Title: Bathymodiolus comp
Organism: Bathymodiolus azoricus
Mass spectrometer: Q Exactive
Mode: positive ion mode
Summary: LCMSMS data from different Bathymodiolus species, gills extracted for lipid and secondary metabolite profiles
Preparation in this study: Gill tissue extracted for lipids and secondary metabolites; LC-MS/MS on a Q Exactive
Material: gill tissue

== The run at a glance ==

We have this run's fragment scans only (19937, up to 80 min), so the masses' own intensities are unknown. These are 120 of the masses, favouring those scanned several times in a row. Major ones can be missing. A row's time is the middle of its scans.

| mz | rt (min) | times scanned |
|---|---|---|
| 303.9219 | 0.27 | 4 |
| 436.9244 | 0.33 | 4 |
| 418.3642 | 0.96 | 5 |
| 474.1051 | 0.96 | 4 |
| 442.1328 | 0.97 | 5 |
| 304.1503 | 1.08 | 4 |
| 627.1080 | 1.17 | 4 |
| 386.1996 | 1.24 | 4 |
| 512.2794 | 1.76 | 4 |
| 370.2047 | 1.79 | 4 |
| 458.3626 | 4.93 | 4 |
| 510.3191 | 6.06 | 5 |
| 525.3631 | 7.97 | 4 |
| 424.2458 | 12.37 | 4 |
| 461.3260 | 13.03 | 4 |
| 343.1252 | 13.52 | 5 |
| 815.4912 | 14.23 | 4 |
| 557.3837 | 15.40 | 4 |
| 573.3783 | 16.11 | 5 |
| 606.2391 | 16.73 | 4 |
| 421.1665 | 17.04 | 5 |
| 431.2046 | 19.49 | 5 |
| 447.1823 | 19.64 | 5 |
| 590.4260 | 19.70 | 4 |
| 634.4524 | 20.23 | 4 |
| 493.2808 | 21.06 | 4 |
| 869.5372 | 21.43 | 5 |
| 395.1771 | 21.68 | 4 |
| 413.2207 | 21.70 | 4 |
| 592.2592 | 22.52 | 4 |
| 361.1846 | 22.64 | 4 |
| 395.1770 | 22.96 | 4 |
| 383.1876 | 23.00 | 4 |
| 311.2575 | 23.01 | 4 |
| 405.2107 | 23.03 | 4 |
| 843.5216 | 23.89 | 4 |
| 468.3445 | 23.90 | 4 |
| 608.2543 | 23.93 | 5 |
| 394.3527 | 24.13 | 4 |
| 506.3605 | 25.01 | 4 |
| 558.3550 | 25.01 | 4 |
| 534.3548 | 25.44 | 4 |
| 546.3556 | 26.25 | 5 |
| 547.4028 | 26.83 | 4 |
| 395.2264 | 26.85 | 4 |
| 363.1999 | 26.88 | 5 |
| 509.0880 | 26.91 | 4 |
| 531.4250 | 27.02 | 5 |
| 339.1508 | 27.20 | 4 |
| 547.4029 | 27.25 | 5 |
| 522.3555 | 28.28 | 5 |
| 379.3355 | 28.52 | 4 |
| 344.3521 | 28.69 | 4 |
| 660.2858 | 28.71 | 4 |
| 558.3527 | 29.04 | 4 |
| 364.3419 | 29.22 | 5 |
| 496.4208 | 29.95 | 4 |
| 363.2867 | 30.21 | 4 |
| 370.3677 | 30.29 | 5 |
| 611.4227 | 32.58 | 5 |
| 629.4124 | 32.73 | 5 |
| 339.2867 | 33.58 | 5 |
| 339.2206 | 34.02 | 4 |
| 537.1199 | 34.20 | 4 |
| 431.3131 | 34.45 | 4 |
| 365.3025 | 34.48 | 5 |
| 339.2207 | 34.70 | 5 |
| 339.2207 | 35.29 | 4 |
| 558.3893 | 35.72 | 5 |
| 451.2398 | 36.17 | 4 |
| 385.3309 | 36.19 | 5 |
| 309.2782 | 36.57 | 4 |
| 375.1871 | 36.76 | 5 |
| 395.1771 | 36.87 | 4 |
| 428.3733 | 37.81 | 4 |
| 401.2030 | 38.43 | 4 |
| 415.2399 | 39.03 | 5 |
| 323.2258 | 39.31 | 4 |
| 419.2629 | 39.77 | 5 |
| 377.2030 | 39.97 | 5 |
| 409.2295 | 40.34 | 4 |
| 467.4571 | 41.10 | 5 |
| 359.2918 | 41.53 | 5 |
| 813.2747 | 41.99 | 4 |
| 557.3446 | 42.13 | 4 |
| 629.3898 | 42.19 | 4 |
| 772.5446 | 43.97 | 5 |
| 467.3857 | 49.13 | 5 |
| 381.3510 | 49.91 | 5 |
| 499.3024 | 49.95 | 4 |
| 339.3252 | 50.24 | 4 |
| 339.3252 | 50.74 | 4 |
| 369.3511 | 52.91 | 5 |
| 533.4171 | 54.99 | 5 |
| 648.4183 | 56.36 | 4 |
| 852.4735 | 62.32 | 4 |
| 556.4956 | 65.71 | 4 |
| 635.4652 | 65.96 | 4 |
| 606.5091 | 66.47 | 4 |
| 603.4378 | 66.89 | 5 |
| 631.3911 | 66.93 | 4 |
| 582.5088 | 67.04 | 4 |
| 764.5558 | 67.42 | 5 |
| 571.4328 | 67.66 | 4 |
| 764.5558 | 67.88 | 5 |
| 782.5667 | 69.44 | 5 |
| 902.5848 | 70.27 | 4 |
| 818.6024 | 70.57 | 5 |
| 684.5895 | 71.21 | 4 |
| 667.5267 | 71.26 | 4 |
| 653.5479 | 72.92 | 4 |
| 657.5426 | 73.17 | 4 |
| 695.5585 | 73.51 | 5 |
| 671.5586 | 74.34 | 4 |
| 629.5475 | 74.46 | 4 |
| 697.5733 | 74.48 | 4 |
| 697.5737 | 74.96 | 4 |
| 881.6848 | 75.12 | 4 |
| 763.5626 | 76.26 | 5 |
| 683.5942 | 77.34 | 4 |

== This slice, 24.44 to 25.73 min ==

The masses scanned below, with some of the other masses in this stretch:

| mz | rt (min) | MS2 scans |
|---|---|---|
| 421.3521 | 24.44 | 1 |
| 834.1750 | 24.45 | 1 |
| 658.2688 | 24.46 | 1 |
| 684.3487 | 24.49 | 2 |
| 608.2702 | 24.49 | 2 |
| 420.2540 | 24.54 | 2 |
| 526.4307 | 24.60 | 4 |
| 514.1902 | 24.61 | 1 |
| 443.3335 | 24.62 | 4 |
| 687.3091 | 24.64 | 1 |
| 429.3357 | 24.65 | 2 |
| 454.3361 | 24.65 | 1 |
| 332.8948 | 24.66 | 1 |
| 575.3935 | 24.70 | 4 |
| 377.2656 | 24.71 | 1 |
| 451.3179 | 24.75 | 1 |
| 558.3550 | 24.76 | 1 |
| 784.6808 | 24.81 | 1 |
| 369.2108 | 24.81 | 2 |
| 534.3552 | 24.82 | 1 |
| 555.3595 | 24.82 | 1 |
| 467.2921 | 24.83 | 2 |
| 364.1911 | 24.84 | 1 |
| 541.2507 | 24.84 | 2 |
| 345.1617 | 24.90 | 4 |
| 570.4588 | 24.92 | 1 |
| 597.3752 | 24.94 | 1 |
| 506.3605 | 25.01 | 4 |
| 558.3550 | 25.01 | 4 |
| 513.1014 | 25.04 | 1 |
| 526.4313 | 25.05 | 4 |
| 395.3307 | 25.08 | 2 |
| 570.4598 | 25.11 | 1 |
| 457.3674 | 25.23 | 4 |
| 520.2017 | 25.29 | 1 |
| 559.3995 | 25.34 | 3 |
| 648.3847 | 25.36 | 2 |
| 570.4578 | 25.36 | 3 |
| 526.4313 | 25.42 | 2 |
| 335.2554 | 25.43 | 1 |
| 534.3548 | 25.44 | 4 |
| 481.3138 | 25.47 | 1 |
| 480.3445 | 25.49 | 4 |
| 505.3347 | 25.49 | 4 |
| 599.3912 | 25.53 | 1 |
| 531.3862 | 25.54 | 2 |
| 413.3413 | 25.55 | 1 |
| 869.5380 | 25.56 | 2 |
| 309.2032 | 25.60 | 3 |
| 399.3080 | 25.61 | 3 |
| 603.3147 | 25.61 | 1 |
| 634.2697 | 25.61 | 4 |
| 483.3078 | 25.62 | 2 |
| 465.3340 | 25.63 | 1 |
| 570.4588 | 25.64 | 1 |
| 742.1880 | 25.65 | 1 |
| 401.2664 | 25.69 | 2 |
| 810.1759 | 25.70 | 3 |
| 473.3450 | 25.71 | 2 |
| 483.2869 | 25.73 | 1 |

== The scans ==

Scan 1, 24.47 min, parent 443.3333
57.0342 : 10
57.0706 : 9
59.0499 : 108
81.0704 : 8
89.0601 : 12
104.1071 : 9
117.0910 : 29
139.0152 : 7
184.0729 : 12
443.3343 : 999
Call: Tentative composition C23H48NaO6+. (p = 0.52).
Peak formulas, by exact mass:
- 443.3343 precursor
- 117.0910 C6H13O2+
- 81.0704 C6H9+
- 59.0499 C3H7O+
- 57.0706 C4H9+
- 57.0342 C3H5O+
Ranked candidates for C23H48O6 [M+Na]+:
- 0.09 CCCCCCCCOC(C)COC(C)COC(C)COC(C)COC(C)CO
- 0.07 CCCCCCCCOCC(C)OCC(C)OCC(C)OCC(C)OCC(C)O (in silico)
- 0.04 CCCCOCC(C)OCC(C)OCC(C)OCC(C)OCC(C)OCCCC
- 0.80 other

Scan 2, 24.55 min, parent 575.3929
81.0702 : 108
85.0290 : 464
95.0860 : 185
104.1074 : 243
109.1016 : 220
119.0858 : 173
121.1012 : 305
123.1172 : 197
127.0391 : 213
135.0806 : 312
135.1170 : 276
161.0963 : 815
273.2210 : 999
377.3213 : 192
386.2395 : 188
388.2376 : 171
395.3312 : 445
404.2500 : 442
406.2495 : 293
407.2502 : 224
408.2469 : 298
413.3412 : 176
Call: Tentative composition C34H55O7+. This scan alone may not settle the call. (p = 0.87).
Peak formulas, by exact mass:
- 413.3412 C28H45O2+
- 395.3312 C28H43O+
- 377.3213 C28H41+
- 273.2210 C19H29O+
- 161.0963 C11H13O+
- 135.1170 C10H15+
- 135.0806 C9H11O+
- 127.0391 C6H7O3+
- 123.1172 C9H15+
- 121.1012 C9H13+
- 119.0858 C9H11+
- 109.1016 C8H13+
- 95.0860 C7H11+
- 85.0290 C4H5O2+
- 81.0702 C6H9+

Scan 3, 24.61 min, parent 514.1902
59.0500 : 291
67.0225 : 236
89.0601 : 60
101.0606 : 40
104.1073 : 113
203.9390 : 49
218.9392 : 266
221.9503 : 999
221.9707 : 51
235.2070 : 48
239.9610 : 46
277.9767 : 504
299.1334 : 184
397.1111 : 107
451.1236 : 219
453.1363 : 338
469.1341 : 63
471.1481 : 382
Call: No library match. No formula scored well. By mass alone: 104.1073 C5H14NO+, 89.0601 C4H9O2+.

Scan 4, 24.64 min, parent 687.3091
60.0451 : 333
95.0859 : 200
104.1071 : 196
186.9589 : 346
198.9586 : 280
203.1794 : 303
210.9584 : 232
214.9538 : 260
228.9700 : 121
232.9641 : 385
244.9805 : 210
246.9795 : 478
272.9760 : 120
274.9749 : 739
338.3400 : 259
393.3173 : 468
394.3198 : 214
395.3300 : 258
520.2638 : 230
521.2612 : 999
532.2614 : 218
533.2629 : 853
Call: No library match. No formula scored well. By mass alone: 104.1071 C5H14NO+, 95.0859 C7H11+, 60.0451 C2H6NO+.

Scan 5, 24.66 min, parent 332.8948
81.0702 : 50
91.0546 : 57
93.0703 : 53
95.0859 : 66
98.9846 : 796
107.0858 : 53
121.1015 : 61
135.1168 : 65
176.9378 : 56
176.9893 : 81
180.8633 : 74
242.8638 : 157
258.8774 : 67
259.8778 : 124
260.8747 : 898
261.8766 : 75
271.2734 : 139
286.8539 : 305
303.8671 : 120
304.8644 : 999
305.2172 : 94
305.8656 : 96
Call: Reads as inorganic or metal-containing ion. (p = 0.80)

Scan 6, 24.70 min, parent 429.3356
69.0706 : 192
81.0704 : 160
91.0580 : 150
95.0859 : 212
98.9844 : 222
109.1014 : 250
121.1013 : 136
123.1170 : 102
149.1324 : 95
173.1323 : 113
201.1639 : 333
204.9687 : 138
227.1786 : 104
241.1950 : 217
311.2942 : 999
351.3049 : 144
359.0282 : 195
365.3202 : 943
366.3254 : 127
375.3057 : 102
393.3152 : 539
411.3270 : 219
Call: Ion formula C28H45O3+; adduct and structure open. (p = 1.00).
Peak formulas, by exact mass:
- 411.3270 C28H43O2+ (loss of H2O)
- 393.3152 C28H41O+ (loss of 2 H2O)
- 375.3057 C28H39+ (loss of 3 H2O)
- 365.3202 C27H41+ (loss of CH2O2 + H2O)
- 351.3049 C26H39+ (loss of C2H6O3)
- 311.2942 C20H39O2+
- 241.1950 C18H25+
- 201.1639 C15H21+
- 173.1323 C13H17+
- 149.1324 C11H17+
- 123.1170 C9H15+
- 121.1013 C9H13+
- 109.1014 C8H13+
- 95.0859 C7H11+
- 81.0704 C6H9+
- 69.0706 C5H9+

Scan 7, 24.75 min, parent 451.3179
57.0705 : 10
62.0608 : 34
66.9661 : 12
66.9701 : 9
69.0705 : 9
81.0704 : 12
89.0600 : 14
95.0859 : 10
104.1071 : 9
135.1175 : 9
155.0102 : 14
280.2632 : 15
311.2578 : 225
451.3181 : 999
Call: Likely formula C28H44O3 ([M+Na]+, ion C28H44NaO3+). This ion alone may not settle the call. (p = 0.86).
Peak formulas, by exact mass:
- 451.3181 precursor
- 311.2578 C19H35O3+
- 135.1175 C10H15+
- 95.0859 C7H11+
- 81.0704 C6H9+
- 69.0705 C5H9+
- 57.0705 C4H9+

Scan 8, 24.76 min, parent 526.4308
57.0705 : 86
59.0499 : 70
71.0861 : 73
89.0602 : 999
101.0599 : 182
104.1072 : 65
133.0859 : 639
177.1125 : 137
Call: Likely formula C27H56O8 ([M+NH4]+, ion C27H60NO8+). (p = 0.94).
Peak formulas, by exact mass:
- 101.0599 C5H9O2+
- 71.0861 C5H11+
- 59.0499 C3H7O+
- 57.0705 C4H9+
Ranked candidates for C27H56O8 [M+NH4]+:
- 0.19 CCCCCCCCCCCCCOCCOCCOCCOCCOCCOCCOCCO
- 0.10 CCCCCCCCCCCC(C)OCCOCCOCCOCCOCCOCCOCCO (in silico)
- 0.71 other

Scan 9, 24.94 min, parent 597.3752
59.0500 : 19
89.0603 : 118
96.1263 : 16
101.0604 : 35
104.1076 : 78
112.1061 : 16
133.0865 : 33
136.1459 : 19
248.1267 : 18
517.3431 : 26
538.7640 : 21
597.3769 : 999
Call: Tentative composition C34H54NaO7+. This ion alone may not settle the call. (p = 0.68).
Peak formulas, by exact mass:
- 597.3769 precursor
- 101.0604 C5H9O2+
- 59.0500 C3H7O+

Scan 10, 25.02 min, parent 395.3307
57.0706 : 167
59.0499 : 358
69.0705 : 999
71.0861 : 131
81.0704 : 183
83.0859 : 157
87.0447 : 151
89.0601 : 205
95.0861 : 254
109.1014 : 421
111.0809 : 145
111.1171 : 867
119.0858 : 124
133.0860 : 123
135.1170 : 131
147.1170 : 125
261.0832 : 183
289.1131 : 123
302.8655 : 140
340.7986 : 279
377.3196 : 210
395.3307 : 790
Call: Tentative composition C28H43O+. (p = 0.81).
Peak formulas, by exact mass:
- 395.3307 precursor
- 147.1170 C11H15+
- 135.1170 C10H15+
- 119.0858 C9H11+
- 111.1171 C8H15+
- 111.0809 C7H11O+
- 109.1014 C8H13+
- 95.0861 C7H11+
- 83.0859 C6H11+
- 81.0704 C6H9+
- 71.0861 C5H11+
- 69.0705 C5H9+
- 59.0499 C3H7O+
- 57.0706 C4H9+

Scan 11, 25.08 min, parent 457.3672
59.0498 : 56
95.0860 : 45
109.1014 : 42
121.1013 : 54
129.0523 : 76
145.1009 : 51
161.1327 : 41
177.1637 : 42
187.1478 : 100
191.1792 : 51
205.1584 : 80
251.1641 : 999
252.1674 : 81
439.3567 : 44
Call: Ion formula C30H49O3+; adduct and structure open. (p = 1.00).
Peak formulas, by exact mass:
- 439.3567 C30H47O2+ (loss of H2O)
- 251.1641 C15H23O3+
- 205.1584 C14H21O+
- 191.1792 C14H23+
- 187.1478 C14H19+
- 177.1637 C13H21+
- 161.1327 C12H17+
- 145.1009 C11H13+
- 121.1013 C9H13+
- 109.1014 C8H13+
- 95.0860 C7H11+
- 59.0498 C3H7O+

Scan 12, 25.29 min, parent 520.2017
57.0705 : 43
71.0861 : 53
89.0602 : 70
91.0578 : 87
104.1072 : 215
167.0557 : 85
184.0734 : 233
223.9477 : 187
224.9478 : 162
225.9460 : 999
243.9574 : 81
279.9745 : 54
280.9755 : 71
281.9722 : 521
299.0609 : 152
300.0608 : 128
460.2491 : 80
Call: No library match. No formula scored well. By mass alone: 104.1072 C5H14NO+, 89.0602 C4H9O2+, 71.0861 C5H11+.

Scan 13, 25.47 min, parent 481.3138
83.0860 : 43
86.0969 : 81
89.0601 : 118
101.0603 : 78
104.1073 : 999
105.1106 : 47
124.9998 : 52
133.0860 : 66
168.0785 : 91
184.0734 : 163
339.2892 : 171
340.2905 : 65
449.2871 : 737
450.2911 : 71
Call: Tentative composition C25H46NaO7+. The call may need more than this one scan. (p = 0.75).
Peak formulas, by exact mass:
- 449.2871 C24H42NaO6+ (loss of CH4O)
- 101.0603 C5H9O2+
- 83.0860 C6H11+

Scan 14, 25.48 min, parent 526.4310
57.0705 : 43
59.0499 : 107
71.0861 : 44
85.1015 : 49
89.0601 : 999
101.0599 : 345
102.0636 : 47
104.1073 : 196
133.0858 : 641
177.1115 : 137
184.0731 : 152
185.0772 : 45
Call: Likely formula C27H56O8 ([M+NH4]+, ion C27H60NO8+). (p = 0.89).
Peak formulas, by exact mass:
- 101.0599 C5H9O2+
- 85.1015 C6H13+
- 71.0861 C5H11+
- 59.0499 C3H7O+
- 57.0705 C4H9+
Ranked candidates for C27H56O8 [M+NH4]+:
- 0.13 CCCCCCCCCCCCCOCCOCCOCCOCCOCCOCCOCCO
- 0.07 CCCCCCCCCCCC(C)OCCOCCOCCOCCOCCOCCOCCO (in silico)
- 0.80 other

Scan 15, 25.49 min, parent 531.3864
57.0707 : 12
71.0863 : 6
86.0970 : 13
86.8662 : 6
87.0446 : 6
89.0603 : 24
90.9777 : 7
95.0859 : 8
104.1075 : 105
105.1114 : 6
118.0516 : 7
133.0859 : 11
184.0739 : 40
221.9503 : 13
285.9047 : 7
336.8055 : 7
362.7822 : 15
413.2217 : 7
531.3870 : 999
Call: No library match. No formula scored well. By mass alone: 133.0859 C6H13O3+, 104.1075 C5H14NO+, 95.0859 C7H11+, 89.0603 C4H9O2+, 87.0446 C4H7O2+, 86.0970 C5H12N+, 71.0863 C5H11+.

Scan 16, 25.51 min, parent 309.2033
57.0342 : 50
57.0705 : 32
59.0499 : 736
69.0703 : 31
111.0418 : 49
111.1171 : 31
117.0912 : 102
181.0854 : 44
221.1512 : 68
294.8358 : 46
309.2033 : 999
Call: Tentatively 2,2,4-Trimethyl-1,3-pentadienol diisobutyrate, CC(C)C(=O)OCC(C)(C)C(OC(=O)C(C)C)C(C)C (C16H30O4, [M+Na]+). (p = 0.52).
Peak formulas, by exact mass:
- 309.2033 precursor
- 221.1512 C12H22NaO2+ (loss of C4H8O2)
- 117.0912 C6H13O2+
- 111.1171 C8H15+
- 111.0418 C4H8NaO2+
- 69.0703 C5H9+
- 59.0499 C3H7O+
- 57.0705 C4H9+
- 57.0342 C3H5O+
Ranked candidates for C16H30O4 [M+Na]+:
- 0.52 2,2,4-Trimethyl-1,3-pentadienol diisobutyrate, CC(C)C(=O)OCC(C)(C)C(OC(=O)C(C)C)C(C)C
- 0.48 other

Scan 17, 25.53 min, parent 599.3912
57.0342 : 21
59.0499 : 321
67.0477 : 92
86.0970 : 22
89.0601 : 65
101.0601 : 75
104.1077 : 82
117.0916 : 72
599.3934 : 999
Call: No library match. Tentative formulas, best first: C31H55N2O9+ 0.09. By mass alone: 117.0916 C6H13O2+, 104.1077 C5H14NO+, 101.0601 C5H9O2+, 89.0601 C4H9O2+, 86.0970 C5H12N+, 59.0499 C3H7O+, 57.0342 C3H5O+.

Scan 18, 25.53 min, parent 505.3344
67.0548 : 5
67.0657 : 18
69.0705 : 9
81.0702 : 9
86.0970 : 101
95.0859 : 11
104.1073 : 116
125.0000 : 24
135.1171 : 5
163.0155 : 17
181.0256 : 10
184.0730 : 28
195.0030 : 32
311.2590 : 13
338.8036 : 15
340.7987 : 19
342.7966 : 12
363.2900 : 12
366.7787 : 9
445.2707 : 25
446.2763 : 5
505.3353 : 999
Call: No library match. No formula scored well. By mass alone: 104.1073 C5H14NO+, 95.0859 C7H11+, 86.0970 C5H12N+, 81.0702 C6H9+, 69.0705 C5H9+.

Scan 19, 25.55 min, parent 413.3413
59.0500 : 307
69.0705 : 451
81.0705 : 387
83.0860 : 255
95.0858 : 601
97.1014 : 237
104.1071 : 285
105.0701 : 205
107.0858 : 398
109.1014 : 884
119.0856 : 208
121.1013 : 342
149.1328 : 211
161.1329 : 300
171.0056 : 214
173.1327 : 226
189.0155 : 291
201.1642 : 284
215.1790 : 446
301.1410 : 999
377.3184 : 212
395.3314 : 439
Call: Ion formula C28H45O2+; adduct and structure open. (p = 1.00).
Peak formulas, by exact mass:
- 395.3314 C28H43O+ (loss of H2O)
- 201.1642 C15H21+
- 173.1327 C13H17+
- 161.1329 C12H17+
- 149.1328 C11H17+
- 121.1013 C9H13+
- 119.0856 C9H11+
- 109.1014 C8H13+
- 107.0858 C8H11+
- 105.0701 C8H9+
- 97.1014 C7H13+
- 95.0858 C7H11+
- 83.0860 C6H11+
- 81.0705 C6H9+
- 69.0705 C5H9+
- 59.0500 C3H7O+
Ranked candidates for C28H44O2 [M+H]+:
- 0.06 1alpha-hydroxyvitamin D2, C=C1C(=CC=C2CCCC3(C)C2CCC3C(C)C=CC(C)C(C)C)CC(O)CC1O
- 0.06 25-hydroxyvitamin D2, C=C1CCC(O)CC1=CC=C1CCCC2(C)C1CCC2C(C)C=CC(C)C(C)(C)O
- 0.05 zymosterol intermediate 1b, CC(C)=CCCC(C)C1CCC2C3=C(CCC21C)C1(C)CCC(O)C(C=O)C1CC3
- 0.03 C=C1CC(=C)C(O)CC1=CC=C1CCCC2(C)C1CCC2C(C)CCCC(C)(C)O
- 0.80 other

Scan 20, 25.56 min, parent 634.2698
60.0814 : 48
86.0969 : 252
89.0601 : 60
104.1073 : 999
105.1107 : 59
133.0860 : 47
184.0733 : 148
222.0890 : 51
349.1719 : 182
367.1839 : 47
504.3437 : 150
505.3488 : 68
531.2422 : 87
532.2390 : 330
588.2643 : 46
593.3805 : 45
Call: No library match. No formula scored well. By mass alone: 104.1073 C5H14NO+, 89.0601 C4H9O2+, 86.0969 C5H12N+.

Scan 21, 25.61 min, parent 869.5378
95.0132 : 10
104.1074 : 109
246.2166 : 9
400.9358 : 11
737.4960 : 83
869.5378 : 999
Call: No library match. No formula scored well. Losses from the precursor: C5H8O4 to 737.4960. By mass alone: 104.1074 C5H14NO+, 95.0132 C5H3O2+.

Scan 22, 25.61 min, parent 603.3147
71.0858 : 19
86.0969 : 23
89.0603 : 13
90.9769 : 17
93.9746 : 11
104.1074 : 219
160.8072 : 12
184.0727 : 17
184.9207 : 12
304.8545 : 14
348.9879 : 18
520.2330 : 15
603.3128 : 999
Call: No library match. No formula scored well. By mass alone: 104.1074 C5H14NO+, 89.0603 C4H9O2+, 86.0969 C5H12N+, 71.0858 C5H11+.

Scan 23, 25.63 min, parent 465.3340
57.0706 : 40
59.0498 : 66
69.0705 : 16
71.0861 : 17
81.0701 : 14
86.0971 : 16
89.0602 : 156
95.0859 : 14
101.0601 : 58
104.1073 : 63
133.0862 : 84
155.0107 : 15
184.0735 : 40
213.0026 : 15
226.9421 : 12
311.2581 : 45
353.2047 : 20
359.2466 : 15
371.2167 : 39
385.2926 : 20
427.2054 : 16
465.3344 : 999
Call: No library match. No formula scored well. By mass alone: 133.0862 C6H13O3+, 104.1073 C5H14NO+, 101.0601 C5H9O2+, 95.0859 C7H11+, 89.0602 C4H9O2+, 86.0971 C5H12N+, 81.0701 C6H9+, 71.0861 C5H11+, 69.0705 C5H9+, 59.0498 C3H7O+, 57.0706 C4H9+.

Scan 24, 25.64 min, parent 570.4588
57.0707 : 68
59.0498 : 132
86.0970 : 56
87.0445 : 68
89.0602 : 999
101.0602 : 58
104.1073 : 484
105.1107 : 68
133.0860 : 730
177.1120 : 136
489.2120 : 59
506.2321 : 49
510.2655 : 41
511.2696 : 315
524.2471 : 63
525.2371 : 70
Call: Tentative composition C29H64NO9+. (p = 0.66).
Peak formulas, by exact mass:
- 177.1120 C8H17O4+
- 133.0860 C6H13O3+
- 101.0602 C5H9O2+
- 89.0602 C4H9O2+
- 87.0445 C4H7O2+
- 59.0498 C3H7O+
- 57.0707 C4H9+

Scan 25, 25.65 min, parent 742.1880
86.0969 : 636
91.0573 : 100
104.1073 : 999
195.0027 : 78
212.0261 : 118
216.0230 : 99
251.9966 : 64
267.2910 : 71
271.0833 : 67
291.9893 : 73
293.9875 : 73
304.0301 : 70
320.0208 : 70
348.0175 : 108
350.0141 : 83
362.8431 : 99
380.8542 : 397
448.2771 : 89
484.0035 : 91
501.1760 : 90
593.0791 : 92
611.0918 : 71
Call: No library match. No formula scored well. By mass alone: 104.1073 C5H14NO+, 86.0969 C5H12N+.

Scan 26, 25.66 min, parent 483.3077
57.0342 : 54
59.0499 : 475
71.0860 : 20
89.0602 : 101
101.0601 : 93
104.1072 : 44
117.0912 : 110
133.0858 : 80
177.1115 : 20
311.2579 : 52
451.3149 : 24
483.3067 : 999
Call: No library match. No formula scored well. By mass alone: 117.0912 C6H13O2+, 104.1072 C5H14NO+, 101.0601 C5H9O2+, 89.0602 C4H9O2+, 57.0342 C3H5O+.

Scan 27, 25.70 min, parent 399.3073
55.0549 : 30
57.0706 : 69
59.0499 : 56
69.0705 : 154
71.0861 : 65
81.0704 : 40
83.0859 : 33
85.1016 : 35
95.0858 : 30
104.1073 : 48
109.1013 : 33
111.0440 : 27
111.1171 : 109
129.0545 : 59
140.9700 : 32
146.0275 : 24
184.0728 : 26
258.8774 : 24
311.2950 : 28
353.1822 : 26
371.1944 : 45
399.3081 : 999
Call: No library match. No formula scored well. By mass alone: 111.1171 C8H15+, 109.1013 C8H13+, 104.1073 C5H14NO+, 95.0858 C7H11+, 85.1016 C6H13+, 83.0859 C6H11+, 81.0704 C6H9+, 71.0861 C5H11+, 69.0705 C5H9+, 59.0499 C3H7O+, 57.0706 C4H9+, 55.0549 C4H7+.

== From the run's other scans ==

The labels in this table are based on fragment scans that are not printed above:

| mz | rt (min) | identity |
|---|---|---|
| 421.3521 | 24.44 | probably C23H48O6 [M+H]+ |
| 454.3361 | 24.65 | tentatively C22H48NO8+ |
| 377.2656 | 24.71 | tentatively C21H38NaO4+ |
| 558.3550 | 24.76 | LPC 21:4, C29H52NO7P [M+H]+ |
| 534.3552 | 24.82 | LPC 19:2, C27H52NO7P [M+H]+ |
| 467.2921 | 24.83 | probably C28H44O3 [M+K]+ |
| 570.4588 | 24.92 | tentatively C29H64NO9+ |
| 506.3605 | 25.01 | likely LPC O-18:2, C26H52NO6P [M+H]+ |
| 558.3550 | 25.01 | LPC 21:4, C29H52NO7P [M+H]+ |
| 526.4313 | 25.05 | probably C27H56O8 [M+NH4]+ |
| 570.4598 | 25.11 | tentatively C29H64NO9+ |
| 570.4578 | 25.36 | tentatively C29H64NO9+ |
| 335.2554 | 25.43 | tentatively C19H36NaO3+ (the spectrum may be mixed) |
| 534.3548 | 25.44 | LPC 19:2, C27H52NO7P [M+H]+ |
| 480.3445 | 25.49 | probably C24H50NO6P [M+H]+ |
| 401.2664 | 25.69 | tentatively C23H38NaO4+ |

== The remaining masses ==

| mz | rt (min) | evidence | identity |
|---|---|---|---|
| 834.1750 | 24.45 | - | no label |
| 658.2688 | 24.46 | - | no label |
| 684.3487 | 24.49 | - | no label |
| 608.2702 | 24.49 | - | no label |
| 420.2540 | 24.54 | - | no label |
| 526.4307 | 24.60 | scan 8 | probably C27H56O8 [M+NH4]+ |
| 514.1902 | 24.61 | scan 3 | no label |
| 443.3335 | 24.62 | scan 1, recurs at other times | tentatively C23H48NaO6+ (perhaps background, or a peak's tail) |
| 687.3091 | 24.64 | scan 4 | no label |
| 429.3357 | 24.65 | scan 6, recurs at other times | C28H45O3+ (perhaps background, or a peak's tail) |
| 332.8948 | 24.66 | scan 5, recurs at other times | probably an inorganic or metal-containing ion (perhaps background, or a peak's tail) |
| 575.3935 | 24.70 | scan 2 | tentatively C34H55O7+ |
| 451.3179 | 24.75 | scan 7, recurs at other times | probably C28H44O3 [M+Na]+ (perhaps background, or a peak's tail) |
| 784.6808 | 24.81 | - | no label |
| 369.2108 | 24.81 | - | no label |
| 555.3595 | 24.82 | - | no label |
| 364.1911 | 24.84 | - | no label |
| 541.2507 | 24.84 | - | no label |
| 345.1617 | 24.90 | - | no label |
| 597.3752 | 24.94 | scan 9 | tentatively C34H54NaO7+ |
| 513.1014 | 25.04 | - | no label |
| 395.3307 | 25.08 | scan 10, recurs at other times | tentatively C28H43O+ (perhaps background, or a peak's tail) |
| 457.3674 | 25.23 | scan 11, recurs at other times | C30H49O3+ (perhaps background, or a peak's tail) |
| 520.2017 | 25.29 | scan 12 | no label |
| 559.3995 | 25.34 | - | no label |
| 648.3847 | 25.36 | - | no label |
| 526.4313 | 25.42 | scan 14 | probably C27H56O8 [M+NH4]+ |
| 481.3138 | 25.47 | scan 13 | tentatively C25H46NaO7+ |
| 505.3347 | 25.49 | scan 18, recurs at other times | no label (perhaps background, or a peak's tail) |
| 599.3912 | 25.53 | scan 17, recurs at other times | no label (perhaps background, or a peak's tail) |
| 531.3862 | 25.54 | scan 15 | no label |
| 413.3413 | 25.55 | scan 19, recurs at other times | C28H45O2+ (perhaps background, or a peak's tail) |
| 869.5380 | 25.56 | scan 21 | no label |
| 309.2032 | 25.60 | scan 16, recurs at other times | tentatively 2,2,4-Trimethyl-1,3-pentadienol diisobutyrate, C16H30O4 [M+Na]+, usually a lab contaminant (perhaps background, or a peak's tail) |
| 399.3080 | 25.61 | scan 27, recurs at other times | no label (perhaps background, or a peak's tail) |
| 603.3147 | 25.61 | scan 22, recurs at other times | no label (perhaps background, or a peak's tail) |
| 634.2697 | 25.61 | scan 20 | no label |
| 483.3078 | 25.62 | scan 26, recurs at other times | no label (perhaps background, or a peak's tail) |
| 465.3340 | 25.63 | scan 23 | no label |
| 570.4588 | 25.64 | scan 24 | tentatively C29H64NO9+ |
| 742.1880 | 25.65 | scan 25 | no label |
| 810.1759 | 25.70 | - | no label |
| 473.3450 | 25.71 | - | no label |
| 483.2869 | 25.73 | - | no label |